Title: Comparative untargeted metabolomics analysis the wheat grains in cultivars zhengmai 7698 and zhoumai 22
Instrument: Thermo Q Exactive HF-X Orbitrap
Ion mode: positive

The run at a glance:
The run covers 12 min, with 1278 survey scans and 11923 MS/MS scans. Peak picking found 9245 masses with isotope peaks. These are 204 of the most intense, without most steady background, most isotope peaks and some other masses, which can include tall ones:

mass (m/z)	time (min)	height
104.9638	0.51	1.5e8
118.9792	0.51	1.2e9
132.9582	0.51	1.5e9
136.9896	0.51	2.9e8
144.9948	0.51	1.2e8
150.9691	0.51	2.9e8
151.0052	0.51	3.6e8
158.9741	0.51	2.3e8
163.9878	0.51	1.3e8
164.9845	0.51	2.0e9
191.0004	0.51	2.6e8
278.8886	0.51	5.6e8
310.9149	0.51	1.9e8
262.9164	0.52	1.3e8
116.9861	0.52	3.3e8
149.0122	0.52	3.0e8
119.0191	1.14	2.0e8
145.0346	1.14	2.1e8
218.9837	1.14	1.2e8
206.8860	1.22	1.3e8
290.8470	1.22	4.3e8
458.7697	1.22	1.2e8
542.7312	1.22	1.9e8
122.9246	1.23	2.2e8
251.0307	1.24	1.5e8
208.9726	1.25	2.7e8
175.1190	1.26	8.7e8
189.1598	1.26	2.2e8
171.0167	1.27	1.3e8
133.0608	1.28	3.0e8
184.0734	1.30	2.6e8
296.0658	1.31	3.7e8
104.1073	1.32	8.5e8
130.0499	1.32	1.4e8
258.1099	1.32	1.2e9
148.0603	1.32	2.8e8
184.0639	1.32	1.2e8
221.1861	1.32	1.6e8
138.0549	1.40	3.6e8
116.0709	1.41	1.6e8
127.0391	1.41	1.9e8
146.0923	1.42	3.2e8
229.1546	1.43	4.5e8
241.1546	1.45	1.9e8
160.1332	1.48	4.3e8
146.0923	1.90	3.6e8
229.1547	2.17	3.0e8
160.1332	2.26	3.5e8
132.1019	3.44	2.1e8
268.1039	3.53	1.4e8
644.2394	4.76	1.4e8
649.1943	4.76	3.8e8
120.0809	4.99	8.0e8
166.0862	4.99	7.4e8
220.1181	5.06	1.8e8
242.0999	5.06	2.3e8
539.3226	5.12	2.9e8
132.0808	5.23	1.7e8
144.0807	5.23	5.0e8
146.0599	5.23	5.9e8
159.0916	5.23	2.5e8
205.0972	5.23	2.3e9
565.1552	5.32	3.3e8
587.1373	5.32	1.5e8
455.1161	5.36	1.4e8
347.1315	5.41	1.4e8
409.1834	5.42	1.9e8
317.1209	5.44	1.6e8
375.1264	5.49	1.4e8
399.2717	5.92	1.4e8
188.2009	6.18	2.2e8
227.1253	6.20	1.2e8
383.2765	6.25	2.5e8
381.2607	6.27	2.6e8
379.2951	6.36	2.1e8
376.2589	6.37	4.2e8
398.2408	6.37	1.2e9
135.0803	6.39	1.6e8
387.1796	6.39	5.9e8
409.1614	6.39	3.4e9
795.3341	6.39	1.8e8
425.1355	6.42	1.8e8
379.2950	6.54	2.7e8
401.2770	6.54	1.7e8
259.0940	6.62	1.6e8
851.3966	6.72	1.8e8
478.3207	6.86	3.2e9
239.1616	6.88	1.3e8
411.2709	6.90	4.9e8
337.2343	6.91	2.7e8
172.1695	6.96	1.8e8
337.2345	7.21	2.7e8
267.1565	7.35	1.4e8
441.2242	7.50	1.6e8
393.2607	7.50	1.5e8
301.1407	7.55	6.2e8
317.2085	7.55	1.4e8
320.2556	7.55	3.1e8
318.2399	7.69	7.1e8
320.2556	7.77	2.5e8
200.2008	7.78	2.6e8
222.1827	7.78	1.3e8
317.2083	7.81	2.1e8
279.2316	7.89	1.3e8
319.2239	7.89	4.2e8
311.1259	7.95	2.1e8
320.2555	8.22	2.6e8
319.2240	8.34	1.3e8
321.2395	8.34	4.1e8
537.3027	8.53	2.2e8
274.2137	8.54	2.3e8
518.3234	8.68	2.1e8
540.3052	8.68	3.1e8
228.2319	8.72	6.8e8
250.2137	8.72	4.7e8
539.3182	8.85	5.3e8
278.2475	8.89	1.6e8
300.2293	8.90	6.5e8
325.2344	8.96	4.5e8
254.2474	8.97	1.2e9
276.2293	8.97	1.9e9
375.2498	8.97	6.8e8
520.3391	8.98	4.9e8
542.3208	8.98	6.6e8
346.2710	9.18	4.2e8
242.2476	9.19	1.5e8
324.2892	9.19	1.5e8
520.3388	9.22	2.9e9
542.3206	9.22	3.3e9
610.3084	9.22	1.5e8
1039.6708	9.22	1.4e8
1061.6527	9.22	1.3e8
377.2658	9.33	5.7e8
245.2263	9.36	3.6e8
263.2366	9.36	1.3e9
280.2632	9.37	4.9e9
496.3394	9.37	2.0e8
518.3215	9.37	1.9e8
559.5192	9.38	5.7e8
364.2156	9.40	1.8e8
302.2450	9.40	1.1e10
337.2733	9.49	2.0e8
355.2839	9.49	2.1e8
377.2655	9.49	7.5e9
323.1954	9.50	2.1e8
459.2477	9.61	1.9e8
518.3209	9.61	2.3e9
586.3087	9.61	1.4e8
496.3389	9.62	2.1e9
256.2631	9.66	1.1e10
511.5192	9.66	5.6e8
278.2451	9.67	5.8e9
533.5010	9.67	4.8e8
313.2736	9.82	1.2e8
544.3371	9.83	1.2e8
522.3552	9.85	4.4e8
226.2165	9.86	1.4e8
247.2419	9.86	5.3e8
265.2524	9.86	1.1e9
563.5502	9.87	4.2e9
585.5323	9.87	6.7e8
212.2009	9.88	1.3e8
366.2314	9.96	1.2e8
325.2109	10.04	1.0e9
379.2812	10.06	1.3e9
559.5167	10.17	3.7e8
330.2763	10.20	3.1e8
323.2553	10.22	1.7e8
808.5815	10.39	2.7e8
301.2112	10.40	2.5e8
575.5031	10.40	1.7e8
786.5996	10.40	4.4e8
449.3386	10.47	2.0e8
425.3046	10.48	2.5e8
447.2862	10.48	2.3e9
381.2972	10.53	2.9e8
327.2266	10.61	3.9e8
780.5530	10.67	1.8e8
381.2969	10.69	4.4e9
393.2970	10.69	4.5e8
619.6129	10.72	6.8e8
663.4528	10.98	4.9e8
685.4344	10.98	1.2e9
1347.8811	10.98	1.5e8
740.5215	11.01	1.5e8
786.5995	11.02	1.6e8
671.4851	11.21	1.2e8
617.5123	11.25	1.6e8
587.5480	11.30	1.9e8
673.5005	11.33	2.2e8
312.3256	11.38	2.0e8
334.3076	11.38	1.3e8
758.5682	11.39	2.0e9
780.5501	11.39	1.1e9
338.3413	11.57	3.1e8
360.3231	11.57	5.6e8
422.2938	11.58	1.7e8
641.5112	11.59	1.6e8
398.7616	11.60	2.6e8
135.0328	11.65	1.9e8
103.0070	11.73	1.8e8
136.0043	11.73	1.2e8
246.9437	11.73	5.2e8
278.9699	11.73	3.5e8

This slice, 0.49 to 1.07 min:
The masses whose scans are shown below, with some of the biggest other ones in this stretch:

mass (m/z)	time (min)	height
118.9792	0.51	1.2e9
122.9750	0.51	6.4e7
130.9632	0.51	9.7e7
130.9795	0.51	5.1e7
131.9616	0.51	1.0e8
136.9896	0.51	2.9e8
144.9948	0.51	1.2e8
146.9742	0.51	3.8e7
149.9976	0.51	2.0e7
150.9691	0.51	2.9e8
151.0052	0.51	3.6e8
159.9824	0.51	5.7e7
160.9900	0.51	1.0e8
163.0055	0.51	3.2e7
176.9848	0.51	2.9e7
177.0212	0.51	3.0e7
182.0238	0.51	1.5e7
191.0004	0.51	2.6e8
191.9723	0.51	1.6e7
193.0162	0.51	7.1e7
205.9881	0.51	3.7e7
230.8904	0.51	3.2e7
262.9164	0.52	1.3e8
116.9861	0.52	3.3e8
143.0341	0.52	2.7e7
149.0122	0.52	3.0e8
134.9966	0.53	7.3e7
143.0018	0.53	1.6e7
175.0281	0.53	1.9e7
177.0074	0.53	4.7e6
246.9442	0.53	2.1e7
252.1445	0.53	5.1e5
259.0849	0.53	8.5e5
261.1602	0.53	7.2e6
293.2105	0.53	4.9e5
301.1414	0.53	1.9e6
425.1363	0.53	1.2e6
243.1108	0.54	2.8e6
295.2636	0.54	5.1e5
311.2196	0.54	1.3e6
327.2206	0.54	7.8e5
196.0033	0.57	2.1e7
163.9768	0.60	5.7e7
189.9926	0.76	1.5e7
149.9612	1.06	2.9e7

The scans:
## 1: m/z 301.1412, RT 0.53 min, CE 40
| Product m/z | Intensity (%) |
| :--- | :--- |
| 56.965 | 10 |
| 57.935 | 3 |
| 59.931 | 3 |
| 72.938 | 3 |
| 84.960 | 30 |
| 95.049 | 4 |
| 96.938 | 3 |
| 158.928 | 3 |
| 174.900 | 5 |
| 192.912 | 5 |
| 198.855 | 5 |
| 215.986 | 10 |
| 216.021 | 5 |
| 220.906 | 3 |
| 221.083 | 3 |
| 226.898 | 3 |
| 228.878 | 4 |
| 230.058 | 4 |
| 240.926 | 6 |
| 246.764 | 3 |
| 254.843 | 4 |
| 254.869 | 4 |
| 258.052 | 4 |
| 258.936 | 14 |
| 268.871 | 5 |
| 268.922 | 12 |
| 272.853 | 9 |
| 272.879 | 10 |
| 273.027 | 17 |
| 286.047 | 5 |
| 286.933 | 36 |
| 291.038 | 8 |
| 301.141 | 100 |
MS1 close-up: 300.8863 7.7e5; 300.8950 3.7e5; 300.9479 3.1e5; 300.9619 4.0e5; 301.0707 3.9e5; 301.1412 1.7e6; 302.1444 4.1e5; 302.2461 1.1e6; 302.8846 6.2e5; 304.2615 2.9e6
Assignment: Ion formula C16H22NaO4+; adduct and structure open. Another ion of the same compound would help confirm this. The spectrum may be mixed.

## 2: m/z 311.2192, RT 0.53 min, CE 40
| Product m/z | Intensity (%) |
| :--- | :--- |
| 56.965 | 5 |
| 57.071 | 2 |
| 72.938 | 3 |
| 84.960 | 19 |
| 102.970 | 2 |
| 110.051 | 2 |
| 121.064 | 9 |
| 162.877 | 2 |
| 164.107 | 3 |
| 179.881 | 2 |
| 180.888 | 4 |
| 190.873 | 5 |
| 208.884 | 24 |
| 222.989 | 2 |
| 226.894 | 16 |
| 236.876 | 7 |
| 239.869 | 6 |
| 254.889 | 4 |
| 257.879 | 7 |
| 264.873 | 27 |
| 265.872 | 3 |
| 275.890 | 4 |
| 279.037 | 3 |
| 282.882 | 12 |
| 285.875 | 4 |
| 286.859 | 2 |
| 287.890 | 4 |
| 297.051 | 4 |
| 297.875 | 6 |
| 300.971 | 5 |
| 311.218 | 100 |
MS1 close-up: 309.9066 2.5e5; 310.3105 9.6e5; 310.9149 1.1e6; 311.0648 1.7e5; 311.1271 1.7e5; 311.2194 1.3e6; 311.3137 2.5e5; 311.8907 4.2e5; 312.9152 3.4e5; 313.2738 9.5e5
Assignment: Small ions: 57.071 C4H9+. The spectrum may be mixed.

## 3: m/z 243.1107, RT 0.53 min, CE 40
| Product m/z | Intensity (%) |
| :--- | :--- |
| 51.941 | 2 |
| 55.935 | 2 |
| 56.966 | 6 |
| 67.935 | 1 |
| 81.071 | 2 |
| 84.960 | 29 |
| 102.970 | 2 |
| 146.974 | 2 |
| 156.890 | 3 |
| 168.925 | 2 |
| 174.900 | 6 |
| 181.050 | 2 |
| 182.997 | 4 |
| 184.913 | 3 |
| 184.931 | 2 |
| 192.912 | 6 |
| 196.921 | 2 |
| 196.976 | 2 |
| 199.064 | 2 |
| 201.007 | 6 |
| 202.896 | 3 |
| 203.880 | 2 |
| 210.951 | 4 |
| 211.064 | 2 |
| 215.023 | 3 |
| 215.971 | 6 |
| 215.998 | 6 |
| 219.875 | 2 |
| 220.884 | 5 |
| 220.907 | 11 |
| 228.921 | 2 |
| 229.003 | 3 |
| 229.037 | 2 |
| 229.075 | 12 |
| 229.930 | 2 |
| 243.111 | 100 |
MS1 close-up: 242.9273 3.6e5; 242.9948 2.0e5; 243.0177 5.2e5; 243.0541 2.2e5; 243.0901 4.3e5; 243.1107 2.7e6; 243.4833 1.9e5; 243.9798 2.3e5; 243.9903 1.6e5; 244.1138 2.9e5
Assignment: Ion formula C12H16N2NaO2+; adduct and structure open. Another ion of the same compound would help confirm this.

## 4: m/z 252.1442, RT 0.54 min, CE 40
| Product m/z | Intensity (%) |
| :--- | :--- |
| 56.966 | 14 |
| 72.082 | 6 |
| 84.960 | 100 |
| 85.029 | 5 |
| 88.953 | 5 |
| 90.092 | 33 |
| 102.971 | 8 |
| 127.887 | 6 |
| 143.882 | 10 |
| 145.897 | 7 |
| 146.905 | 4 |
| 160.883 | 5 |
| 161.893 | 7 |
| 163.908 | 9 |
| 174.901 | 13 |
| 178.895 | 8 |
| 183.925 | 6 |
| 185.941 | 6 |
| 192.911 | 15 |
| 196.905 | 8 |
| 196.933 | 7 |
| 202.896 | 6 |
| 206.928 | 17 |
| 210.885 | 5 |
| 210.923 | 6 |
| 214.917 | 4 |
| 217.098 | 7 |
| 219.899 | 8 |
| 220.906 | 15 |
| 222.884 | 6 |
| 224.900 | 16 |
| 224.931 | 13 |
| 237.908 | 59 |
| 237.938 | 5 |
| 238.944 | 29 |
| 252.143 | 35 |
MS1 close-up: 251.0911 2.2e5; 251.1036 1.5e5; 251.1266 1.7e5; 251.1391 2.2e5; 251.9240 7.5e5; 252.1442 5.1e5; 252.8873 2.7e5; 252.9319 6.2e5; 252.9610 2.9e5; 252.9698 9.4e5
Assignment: Mass differences fit C6H10O5 to 90.092. Small ions: 90.092 C4H12NO+, 72.082 C4H10N+. The spectrum may be mixed.

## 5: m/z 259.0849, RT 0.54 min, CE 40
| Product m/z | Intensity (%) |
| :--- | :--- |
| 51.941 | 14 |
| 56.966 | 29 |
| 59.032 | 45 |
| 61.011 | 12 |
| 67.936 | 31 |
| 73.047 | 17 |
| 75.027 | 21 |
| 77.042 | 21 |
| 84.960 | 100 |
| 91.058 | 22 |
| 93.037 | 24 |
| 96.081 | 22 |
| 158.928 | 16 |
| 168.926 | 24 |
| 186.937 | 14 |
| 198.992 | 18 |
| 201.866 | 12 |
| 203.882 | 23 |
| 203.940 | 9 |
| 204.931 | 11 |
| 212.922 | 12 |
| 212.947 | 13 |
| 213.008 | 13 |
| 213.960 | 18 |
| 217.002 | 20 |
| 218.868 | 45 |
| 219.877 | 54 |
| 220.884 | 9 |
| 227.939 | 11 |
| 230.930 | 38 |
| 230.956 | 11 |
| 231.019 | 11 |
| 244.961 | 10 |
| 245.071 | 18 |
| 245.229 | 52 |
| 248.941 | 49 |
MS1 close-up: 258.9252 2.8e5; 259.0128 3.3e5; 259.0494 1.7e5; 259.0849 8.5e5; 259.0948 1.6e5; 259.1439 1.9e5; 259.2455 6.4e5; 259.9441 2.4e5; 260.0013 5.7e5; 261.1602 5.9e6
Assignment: Tentative composition C12H16KN2O2+. Another ion of the same compound would help confirm this. Some main peaks are unassigned, so the spectrum may be mixed. The spectrum may be mixed.

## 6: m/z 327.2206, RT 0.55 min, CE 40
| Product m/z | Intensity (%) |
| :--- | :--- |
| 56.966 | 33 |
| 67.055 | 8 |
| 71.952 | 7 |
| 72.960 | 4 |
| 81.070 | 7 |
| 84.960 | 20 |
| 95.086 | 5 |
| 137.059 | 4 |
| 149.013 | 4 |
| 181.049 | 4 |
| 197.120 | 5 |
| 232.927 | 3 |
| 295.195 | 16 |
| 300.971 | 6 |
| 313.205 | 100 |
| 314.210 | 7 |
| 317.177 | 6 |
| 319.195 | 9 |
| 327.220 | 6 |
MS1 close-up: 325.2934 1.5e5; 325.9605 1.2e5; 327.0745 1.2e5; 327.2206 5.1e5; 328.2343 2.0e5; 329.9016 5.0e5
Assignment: Mass differences fit CH4O to 295.195. Small ions: 95.086 C7H11+, 81.070 C6H9+, 67.055 C5H7+.

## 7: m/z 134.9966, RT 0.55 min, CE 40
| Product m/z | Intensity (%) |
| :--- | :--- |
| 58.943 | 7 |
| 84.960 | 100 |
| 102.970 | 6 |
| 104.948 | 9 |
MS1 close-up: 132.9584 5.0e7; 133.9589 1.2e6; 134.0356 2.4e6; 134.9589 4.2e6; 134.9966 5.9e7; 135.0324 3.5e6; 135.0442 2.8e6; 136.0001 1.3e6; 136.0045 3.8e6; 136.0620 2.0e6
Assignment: Likely inorganic or metal-containing ion. Estimated probability 0.80.

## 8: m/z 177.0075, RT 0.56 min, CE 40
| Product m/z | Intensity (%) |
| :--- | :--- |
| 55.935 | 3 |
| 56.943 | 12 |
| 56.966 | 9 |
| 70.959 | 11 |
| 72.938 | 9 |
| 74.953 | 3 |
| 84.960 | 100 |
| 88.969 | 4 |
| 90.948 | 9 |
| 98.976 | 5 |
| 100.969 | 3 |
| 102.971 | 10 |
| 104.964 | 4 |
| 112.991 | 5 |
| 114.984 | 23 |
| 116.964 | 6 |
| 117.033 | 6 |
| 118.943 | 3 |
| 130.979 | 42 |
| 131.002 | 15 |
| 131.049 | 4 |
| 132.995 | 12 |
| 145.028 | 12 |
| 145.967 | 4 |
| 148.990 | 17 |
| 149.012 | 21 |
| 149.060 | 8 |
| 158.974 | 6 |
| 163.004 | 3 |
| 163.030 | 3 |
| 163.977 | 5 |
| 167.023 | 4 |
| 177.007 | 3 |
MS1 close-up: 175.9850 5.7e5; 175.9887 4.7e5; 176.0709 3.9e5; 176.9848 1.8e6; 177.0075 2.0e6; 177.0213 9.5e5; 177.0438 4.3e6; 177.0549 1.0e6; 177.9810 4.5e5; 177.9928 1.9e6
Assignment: Likely inorganic or metal-containing ion. Estimated probability 0.80. The spectrum may be mixed.

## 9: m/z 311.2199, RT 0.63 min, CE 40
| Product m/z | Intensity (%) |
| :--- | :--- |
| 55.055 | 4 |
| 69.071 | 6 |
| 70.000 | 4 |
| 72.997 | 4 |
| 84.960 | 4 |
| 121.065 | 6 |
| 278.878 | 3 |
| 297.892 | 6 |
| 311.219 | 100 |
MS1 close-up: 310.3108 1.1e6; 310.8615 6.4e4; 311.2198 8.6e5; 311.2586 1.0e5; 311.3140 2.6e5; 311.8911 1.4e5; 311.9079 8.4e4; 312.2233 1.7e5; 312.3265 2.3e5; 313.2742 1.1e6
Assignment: Ion formula C16H32NaO4+; adduct and structure open. Another ion of the same compound would help confirm this.

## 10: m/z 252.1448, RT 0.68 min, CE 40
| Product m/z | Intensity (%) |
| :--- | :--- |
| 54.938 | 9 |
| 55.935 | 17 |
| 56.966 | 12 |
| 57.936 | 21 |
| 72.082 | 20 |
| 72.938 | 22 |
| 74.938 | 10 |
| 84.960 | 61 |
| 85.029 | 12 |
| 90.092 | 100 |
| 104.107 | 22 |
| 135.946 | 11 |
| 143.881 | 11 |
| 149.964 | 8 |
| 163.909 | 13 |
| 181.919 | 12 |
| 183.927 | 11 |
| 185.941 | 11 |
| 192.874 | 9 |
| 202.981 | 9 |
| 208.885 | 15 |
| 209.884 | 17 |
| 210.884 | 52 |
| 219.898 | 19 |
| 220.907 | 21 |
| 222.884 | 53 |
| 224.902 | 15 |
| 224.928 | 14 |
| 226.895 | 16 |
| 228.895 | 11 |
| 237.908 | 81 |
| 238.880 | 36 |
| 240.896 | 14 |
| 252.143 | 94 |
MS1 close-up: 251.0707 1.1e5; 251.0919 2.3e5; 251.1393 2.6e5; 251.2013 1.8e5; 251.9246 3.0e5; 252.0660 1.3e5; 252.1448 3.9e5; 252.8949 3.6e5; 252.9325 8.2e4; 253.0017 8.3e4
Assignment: Mass differences fit C6H10O5 to 90.092. Small ions: 104.107 C5H14NO+, 90.092 C4H12NO+, 72.082 C4H10N+. Possible markers: 104.107 (choline). The spectrum may be mixed.

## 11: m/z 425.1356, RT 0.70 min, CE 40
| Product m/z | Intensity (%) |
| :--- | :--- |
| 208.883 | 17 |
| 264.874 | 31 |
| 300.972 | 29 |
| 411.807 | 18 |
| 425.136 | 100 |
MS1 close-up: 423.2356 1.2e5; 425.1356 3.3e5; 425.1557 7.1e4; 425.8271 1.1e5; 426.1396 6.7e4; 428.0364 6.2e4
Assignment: Tentative composition C22H26KO6+. Another ion of the same compound would help confirm this.

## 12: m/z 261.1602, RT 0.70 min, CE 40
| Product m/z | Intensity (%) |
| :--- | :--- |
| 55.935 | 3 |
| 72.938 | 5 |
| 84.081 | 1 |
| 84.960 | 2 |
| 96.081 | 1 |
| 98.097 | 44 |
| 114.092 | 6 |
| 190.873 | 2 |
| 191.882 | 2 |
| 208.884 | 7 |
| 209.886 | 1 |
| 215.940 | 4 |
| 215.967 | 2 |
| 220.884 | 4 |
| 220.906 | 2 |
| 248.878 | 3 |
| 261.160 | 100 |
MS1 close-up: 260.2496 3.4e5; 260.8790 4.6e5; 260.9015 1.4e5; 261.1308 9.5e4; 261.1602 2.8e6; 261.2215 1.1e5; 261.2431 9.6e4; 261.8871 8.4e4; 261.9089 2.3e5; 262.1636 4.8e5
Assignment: Likely inorganic or metal-containing ion. A better scan would help confirm this. Estimated probability 0.78.

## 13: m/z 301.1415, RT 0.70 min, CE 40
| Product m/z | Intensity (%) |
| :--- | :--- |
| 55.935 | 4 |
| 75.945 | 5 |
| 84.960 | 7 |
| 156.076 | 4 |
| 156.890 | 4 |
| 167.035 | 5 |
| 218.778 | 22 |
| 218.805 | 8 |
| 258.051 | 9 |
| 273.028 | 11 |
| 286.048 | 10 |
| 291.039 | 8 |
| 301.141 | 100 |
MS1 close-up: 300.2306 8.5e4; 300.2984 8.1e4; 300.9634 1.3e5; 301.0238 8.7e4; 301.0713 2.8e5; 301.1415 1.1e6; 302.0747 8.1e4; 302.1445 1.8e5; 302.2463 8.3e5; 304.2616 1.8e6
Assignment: Ion formula C16H22NaO4+; adduct and structure open. Another ion of the same compound would help confirm this.

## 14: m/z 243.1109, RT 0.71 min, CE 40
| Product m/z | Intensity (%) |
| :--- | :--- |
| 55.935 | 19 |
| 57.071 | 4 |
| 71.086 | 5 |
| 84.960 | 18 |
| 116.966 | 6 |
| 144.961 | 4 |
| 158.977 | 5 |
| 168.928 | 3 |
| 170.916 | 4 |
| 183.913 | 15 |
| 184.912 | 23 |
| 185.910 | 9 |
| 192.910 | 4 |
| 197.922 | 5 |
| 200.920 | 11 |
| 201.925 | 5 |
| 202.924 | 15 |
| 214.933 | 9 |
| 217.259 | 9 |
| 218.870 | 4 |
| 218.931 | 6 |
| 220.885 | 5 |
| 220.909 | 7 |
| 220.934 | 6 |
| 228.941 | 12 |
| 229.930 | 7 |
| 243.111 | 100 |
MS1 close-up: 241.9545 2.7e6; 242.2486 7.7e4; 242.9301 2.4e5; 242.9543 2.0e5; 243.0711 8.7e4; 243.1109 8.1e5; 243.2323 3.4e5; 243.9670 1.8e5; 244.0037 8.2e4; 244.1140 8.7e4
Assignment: Ion formula C12H16N2NaO2+; adduct and structure open. Another ion of the same compound would help confirm this. The spectrum may be mixed.

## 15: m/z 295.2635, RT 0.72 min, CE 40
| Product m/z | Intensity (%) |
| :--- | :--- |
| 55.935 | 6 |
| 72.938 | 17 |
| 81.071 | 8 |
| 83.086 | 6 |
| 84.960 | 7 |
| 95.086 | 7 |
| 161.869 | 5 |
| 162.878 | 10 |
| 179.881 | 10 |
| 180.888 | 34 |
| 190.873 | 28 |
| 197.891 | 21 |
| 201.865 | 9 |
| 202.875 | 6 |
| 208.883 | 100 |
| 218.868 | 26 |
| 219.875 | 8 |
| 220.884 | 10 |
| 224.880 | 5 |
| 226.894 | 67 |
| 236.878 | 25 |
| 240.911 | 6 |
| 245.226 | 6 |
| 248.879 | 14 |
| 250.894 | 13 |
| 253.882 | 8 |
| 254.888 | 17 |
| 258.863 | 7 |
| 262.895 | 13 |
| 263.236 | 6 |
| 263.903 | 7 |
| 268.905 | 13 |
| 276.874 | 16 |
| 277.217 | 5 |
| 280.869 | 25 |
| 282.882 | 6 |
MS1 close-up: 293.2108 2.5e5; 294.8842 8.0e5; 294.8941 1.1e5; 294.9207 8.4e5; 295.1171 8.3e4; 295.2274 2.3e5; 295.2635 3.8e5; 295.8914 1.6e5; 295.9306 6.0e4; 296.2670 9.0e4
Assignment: Likely inorganic or metal-containing ion. Estimated probability 0.80. The spectrum may be mixed.

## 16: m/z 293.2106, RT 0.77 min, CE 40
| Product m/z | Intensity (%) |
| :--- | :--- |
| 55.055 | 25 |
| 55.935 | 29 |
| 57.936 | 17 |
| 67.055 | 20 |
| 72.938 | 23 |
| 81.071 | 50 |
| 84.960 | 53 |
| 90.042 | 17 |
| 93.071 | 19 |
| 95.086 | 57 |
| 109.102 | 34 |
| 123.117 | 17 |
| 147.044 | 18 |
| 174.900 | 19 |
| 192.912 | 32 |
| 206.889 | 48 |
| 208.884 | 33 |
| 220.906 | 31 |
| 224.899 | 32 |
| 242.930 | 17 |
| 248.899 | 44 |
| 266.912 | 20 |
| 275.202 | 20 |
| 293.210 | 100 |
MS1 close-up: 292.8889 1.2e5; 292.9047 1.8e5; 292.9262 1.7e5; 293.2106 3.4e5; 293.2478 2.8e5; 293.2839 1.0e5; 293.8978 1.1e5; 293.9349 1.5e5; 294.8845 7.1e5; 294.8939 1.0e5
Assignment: Tentative composition C18H29O3+. The spectrum may be mixed.

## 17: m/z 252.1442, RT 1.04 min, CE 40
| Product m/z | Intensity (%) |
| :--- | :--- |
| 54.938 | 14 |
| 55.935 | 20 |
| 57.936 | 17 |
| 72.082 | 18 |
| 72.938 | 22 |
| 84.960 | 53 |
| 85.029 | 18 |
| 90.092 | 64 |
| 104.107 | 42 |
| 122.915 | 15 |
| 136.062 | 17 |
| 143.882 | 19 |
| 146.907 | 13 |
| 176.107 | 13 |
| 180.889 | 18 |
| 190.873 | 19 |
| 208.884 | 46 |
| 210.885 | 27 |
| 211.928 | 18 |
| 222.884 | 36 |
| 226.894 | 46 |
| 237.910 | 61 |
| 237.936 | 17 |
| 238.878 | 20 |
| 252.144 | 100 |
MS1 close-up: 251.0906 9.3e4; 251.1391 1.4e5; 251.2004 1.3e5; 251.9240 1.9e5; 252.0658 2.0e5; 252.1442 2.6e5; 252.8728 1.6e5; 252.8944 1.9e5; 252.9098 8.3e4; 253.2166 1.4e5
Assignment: Mass differences fit C6H10O5 to 90.092. Small ions: 136.062 C5H6N5+, 104.107 C5H14NO+, 90.092 C4H12NO+. Possible markers: 136.062 (protonated adenine), 104.107 (choline). The spectrum may be mixed.

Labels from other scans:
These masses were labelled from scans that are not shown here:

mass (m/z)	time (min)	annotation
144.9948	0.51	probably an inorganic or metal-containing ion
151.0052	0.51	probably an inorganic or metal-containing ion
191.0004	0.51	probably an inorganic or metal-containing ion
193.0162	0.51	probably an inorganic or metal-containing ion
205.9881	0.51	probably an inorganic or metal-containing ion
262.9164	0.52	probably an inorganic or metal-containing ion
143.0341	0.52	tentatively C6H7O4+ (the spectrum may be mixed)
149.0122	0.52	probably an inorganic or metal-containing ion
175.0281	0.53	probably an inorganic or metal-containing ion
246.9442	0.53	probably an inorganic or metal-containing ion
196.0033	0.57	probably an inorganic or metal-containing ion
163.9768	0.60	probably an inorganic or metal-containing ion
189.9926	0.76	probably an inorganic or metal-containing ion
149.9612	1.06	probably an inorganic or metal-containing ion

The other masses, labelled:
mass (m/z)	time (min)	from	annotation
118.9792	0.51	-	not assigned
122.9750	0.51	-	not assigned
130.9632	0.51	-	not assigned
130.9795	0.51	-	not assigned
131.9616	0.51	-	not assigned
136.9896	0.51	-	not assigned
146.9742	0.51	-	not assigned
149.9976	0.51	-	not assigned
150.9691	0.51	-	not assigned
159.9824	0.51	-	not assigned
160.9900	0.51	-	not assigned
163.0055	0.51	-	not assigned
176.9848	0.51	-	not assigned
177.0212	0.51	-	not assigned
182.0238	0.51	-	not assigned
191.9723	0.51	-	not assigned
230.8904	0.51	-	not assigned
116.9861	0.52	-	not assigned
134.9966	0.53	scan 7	probably an inorganic or metal-containing ion
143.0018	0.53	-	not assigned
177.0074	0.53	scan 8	probably an inorganic or metal-containing ion
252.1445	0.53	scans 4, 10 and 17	not assigned
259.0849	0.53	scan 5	tentatively C12H16KN2O2+ (the spectrum may be mixed)
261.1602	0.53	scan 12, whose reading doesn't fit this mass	not assigned
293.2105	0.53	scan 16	tentatively C18H29O3+ (the spectrum may be mixed)
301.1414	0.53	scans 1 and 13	probably C16H22NaO4+ (the spectrum may be mixed)
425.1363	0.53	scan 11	tentatively C22H26KO6+
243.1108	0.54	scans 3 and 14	probably C12H16N2NaO2+
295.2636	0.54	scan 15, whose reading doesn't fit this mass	not assigned
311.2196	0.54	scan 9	probably C16H32NaO4+
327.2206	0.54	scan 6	not assigned